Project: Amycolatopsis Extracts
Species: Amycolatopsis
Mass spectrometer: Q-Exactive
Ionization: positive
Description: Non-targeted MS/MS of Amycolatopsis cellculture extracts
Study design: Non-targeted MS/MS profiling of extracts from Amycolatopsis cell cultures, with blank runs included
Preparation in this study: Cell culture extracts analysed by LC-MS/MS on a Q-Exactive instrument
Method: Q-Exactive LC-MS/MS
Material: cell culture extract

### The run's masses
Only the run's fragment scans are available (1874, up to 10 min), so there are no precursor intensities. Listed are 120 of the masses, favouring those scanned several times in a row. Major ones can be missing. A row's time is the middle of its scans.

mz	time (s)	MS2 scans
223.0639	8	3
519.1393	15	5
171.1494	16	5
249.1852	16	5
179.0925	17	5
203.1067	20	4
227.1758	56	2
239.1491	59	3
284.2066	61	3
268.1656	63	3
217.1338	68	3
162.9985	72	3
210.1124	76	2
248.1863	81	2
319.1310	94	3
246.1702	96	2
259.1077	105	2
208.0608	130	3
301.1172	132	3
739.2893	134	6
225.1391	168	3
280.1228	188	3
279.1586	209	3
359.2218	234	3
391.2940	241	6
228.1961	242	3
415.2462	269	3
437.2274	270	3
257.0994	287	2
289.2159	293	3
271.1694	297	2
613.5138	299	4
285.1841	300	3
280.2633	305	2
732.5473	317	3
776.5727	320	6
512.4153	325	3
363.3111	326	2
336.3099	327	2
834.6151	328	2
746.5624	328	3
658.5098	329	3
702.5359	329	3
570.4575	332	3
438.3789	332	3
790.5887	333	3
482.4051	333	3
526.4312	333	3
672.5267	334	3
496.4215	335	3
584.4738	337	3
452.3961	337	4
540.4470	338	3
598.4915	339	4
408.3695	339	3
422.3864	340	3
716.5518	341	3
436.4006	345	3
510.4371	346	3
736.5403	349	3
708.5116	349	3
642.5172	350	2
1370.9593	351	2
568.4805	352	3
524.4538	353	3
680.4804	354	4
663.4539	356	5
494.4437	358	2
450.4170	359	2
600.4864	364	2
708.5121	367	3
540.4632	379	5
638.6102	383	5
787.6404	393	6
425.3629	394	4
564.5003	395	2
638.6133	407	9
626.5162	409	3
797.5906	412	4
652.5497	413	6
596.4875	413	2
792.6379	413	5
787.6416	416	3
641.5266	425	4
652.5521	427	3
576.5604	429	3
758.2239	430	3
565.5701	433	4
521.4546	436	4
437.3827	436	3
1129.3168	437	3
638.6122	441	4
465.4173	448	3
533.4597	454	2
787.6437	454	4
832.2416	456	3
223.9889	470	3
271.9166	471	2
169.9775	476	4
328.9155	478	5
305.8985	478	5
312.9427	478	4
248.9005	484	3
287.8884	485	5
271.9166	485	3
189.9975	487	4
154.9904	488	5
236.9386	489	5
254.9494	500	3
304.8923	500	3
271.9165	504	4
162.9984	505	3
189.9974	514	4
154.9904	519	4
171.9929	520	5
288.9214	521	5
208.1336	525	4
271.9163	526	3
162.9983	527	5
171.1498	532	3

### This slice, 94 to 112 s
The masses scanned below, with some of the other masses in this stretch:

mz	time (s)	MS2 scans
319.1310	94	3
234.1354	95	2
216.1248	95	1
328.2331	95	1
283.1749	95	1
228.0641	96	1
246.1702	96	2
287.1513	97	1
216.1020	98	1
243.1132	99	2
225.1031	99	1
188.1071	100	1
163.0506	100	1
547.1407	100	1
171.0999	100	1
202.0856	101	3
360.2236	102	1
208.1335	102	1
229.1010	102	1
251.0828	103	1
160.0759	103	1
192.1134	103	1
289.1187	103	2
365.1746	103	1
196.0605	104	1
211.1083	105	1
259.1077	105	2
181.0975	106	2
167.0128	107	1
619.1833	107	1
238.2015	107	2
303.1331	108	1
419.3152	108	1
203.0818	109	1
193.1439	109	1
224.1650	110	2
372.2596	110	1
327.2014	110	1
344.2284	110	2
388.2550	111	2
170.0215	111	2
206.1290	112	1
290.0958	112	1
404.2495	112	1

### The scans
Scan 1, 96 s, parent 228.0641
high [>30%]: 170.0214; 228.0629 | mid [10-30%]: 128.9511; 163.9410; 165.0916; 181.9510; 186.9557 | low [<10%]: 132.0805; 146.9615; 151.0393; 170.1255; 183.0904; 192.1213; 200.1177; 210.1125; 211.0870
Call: Ion formula probably C11H11NNaO3+. Another ion of the same compound would help confirm this.

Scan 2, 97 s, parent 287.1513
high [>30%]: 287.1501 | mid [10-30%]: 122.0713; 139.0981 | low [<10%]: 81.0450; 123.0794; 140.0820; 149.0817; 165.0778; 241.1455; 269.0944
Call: Ion C15H19N4O2+, likely [M+H]+ of C15H18N4O2; structure open.
Possible structures for C15H18N4O2 [M+H]+ (probability):
- Cc1ncc(CNC(=O)C(O)Cc2ccccc2)c(N)n1 (in silico), p=0.23
- something else, p=0.77
Peaks:
- 81.0450 C4H5N2+
- 122.0713 C6H8N3+
- 123.0794 C6H9N3+•
- 139.0981 C6H11N4+
- 165.0778 C7H9N4O+
- 241.1455 C14H17N4+ loss of CH2O2
- 287.1501 precursor

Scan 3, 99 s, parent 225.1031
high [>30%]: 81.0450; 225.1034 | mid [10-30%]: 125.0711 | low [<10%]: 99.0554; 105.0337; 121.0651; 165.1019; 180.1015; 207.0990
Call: Ion formula probably C14H13N2O+.
Peaks:
- 81.0450 C4H5N2+
- 121.0651 C8H9O+
- 125.0711 C6H9N2O+
- 225.1034 precursor

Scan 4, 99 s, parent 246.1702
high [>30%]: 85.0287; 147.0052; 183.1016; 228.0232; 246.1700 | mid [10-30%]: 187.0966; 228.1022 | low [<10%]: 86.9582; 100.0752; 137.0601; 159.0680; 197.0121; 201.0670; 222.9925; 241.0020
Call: Ion formula C12H24NO4+; adduct and structure open.
Peaks:
- 85.0287 C4H5O2+
- 100.0752 C5H10NO+
- 183.1016 C10H15O3+
- 187.0966 C9H15O4+ loss of C3H9N
- 246.1700 precursor

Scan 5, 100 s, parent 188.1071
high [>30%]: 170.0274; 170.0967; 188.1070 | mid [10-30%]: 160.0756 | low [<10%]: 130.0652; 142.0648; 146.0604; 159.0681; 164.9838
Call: Ion C12H14NO+, likely [M+H]+ of C12H13NO; structure open.
Possible structures for C12H13NO [M+H]+ (probability):
- Cc1ccc2c(C)cc(=O)[nH]c2c1C, p=0.12
- something else, p=0.88
Peaks:
- 160.0756 C10H10NO+ loss of C2H4
- 170.0967 C12H12N+ loss of H2O
- 188.1070 precursor

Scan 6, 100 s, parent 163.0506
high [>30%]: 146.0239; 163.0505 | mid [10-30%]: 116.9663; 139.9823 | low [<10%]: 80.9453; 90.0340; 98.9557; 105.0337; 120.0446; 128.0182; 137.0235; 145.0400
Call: [M+H]+ of C8H6N2O2; best candidate, uncertain: Benzoyleneurea, Oc1nc(O)c2ccccc2n1. Likely class: Diazanaphthalenes.
Possible structures for C8H6N2O2 [M+H]+ (probability):
- Benzoyleneurea, Oc1nc(O)c2ccccc2n1, p=0.68
- something else, p=0.32
Peaks:
- 105.0337 C7H5O+ loss of CH2N2O
- 145.0400 C8H5N2O+ loss of H2O
- 163.0505 precursor

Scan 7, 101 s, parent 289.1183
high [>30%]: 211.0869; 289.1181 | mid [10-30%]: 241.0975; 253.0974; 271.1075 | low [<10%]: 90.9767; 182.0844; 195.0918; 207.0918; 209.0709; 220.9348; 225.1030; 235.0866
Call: Ion C15H17N2O4+, likely [M+H]+ of C15H16N2O4; structure open.
Possible structures for C15H16N2O4 [M+H]+ (probability):
- OCC(O)C(O)C(O)c1nccc2c1[nH]c1ccccc12 (in silico), p=0.16
- something else, p=0.84
Peaks:
- 182.0844 C12H10N2+•
- 195.0918 C13H11N2+ loss of C2H6O4
- 207.0918 C14H11N2+
- 211.0869 C13H11N2O+ loss of C2H6O3
- 225.1030 C14H13N2O+ loss of CH2O2 + H2O
- 235.0866 C15H11N2O+ loss of 3 H2O
- 241.0975 C14H13N2O2+ loss of CH4O2
- 253.0974 C15H13N2O2+ loss of 2 H2O
- 271.1075 C15H15N2O3+ loss of H2O
- 289.1181 precursor

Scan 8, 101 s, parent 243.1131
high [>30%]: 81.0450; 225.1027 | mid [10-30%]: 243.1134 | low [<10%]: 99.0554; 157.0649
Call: Ion C14H15N2O2+, likely [M+H]+ of C14H14N2O2; structure open.
Peaks:
- 81.0450 C4H5N2+
- 225.1027 C14H13N2O+ loss of H2O
- 243.1134 precursor

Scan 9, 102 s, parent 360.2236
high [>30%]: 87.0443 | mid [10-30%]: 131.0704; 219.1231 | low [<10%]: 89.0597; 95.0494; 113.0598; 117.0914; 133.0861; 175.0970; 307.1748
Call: Ion formula probably C14H34NO9+. Another ion of the same compound would help confirm this.
Peaks:
- 87.0443 C4H7O2+
- 89.0597 C4H9O2+
- 113.0598 C6H9O2+
- 131.0704 C6H11O3+
- 133.0861 C6H13O3+
- 175.0970 C8H15O4+
- 307.1748 C14H27O7+ loss of 2 H2O + NH3

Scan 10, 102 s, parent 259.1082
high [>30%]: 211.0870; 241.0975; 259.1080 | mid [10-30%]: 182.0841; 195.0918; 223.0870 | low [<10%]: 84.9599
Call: Ion C14H15N2O3+, likely [M+H]+ of C14H14N2O3; structure open.
Peaks:
- 182.0841 C12H10N2+•
- 195.0918 C13H11N2+ loss of CH2O2 + H2O
- 211.0870 C13H11N2O+ loss of CH4O2
- 223.0870 C14H11N2O+ loss of 2 H2O
- 241.0975 C14H13N2O2+ loss of H2O
- 259.1080 precursor

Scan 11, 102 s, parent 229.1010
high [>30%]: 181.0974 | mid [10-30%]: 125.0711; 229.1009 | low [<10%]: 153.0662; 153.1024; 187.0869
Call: Tentatively cyclo(methionylpropyl), CSCCC1NC(=O)C2CCCN2C1=O or a related isomer (C10H16N2O2S, [M+H]+).
Peaks:
- 125.0711 C6H9N2O+
- 153.1024 C8H13N2O+ loss of C2H4OS
- 181.0974 C9H13N2O2+ loss of CH4S
- 229.1009 precursor

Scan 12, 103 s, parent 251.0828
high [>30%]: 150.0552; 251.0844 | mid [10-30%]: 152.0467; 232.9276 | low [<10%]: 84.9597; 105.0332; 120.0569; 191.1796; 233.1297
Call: Elutes with scan 11, and the two masses fit one molecule, C10H16N2O2S, as [M+H]+ there and [M+Na]+ here. The ion is then C10H16N2NaO2S+.
Peaks:
- 105.0332 C7H5O+
- 120.0569 C8H8O+•
- 150.0552 C8H8NO2+
- 251.0844 precursor

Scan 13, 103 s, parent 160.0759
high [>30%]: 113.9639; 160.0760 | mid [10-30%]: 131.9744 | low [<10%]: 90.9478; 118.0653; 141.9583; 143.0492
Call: Ion formula probably C10H10NO+. This spectrum alone may not be enough to confirm it.

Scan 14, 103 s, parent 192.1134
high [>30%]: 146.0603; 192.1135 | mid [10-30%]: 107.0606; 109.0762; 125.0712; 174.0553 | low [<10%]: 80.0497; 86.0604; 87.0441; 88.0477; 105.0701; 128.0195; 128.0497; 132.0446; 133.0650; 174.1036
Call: Ion formula C10H14N3O+; adduct and structure open.
Peaks:
- 80.0497 C5H6N+
- 86.0604 C4H8NO+
- 107.0606 C6H7N2+ loss of C4H7NO
- 109.0762 C6H9N2+ loss of C4H5NO
- 125.0712 C6H9N2O+ loss of C4H5N
- 132.0446 C8H6NO+ loss of C2H8N2
- 133.0650 C9H9O+ loss of CH5N3
- 146.0603 C9H8NO+ loss of CH6N2
- 174.1036 C10H12N3+ loss of H2O
- 192.1135 precursor

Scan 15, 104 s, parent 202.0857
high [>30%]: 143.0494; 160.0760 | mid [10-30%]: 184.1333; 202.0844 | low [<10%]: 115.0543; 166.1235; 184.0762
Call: Level 4: C12H12NO2+.
Peaks:
- 115.0543 C9H7+ loss of C3H5NO2
- 143.0494 C10H7O+ loss of C2H5NO
- 160.0760 C10H10NO+ loss of C2H2O
- 202.0844 precursor

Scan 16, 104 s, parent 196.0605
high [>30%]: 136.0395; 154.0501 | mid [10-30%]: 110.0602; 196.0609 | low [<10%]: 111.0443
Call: Ion C9H10NO4+, likely [M+H]+ of C9H9NO4; structure open. Likely class: Benzene and substituted derivatives.
Possible structures for C9H9NO4 [M+H]+ (probability):
- 3-Acetamido-4-hydroxybenzoic acid, CC(=O)Nc1cc(C(=O)O)ccc1O, p=0.33
- 4-acetamido-3-hydroxybenzoic acid, CC(=O)Nc1ccc(C(=O)O)cc1O, p=0.04
- something else, p=0.63
Peaks:
- 110.0602 C6H8NO+ loss of C3H2O3
- 136.0395 C7H6NO2+ loss of C2H4O2
- 154.0501 C7H8NO3+ loss of C2H2O
- 196.0609 precursor

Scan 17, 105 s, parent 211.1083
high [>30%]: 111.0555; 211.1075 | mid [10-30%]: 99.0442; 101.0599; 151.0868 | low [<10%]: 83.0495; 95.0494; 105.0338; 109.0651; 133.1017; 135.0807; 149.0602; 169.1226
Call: Ion C10H15N2O3+, likely [M+H]+ of C10H14N2O3; structure open.
Peaks:
- 95.0494 C6H7O+
- 99.0442 C5H7O2+
- 101.0599 C5H9O2+
- 111.0555 C5H7N2O+
- 151.0868 C8H11N2O+ loss of C2H4O2
- 211.1075 precursor

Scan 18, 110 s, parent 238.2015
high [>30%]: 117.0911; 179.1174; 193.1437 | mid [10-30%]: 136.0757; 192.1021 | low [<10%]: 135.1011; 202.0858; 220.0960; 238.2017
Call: Ion formula probably C11H28NO4+.
Possible structures for C11H24O4 [M+NH4]+ (probability):
- 1-[1-(1-ethoxypropan-2-yloxy)propan-2-yloxy]propan-2-ol, CCOCC(C)OCC(C)OCC(C)O, p=0.12
- 3-[3-(3-ethoxypropoxy)propoxy]propan-1-ol, CCOCCCOCCCOCCCO, p=0.05
- something else, p=0.83
Peaks:
- 117.0911 C6H13O2+
- 193.1437 C9H21O4+ loss of C2H7N
- 238.2017 precursor

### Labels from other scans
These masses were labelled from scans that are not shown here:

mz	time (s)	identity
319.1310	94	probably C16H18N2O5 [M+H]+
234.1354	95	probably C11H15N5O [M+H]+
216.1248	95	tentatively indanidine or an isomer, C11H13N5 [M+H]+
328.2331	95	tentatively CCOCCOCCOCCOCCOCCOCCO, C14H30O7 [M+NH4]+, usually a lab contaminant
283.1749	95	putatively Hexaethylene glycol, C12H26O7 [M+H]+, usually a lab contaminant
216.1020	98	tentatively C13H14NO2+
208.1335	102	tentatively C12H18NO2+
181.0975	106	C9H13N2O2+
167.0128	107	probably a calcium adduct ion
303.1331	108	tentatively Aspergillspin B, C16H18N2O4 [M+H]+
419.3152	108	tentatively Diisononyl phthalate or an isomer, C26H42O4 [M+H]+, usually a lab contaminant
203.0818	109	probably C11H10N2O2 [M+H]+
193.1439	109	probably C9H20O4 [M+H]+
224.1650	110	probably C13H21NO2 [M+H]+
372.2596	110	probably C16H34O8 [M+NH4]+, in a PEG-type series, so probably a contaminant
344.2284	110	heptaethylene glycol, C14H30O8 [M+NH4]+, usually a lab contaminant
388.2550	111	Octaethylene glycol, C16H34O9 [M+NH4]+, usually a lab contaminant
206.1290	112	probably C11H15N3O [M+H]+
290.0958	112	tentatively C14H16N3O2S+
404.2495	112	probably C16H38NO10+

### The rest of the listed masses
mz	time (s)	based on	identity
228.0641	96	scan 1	tentatively C11H11NNaO3+
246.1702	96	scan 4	C12H24NO4+
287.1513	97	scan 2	probably C15H18N4O2 [M+H]+
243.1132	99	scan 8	probably C14H14N2O2 [M+H]+
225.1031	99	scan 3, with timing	probably [M+H-H2O]+ of the molecule that gives 243.1132 (C14H14N2O2)
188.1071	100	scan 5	probably C12H13NO [M+H]+
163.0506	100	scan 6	tentatively Benzoyleneurea, C8H6N2O2 [M+H]+
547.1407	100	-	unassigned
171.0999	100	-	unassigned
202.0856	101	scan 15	C12H12NO2+
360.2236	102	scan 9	tentatively C14H34NO9+
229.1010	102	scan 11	tentatively cyclo(methionylpropyl) or an isomer, C10H16N2O2S [M+H]+
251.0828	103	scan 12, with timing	probably [M+Na]+ of the molecule that gives 229.1010 (tentatively cyclo(methionylpropyl) or an isomer)
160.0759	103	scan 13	tentatively C10H10NO+
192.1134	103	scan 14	C10H14N3O+
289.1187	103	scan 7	probably C15H16N2O4 [M+H]+
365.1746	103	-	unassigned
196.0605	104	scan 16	probably C9H9NO4 [M+H]+
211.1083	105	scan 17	probably C10H14N2O3 [M+H]+
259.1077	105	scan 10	probably C14H14N2O3 [M+H]+
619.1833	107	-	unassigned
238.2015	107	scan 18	tentatively C11H28NO4+
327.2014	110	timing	probably [M+H]+ of the molecule that gives 344.2284 (heptaethylene glycol), usually a lab contaminant
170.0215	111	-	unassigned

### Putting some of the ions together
- At 99 s, 2 masses probably come from one molecule, C14H14N2O2: 243.1132 [M+H]+ and 225.1031 [M+H-H2O]+.
- At 102 s, 2 masses probably come from one molecule, tentatively cyclo(methionylpropyl) or an isomer (C10H16N2O2S): 229.1010 [M+H]+ and 251.0828 [M+Na]+.
- At 110 s, 2 masses probably come from one molecule, heptaethylene glycol (C14H30O8), usually a lab contaminant: 344.2284 [M+NH4]+ and 327.2014 [M+H]+.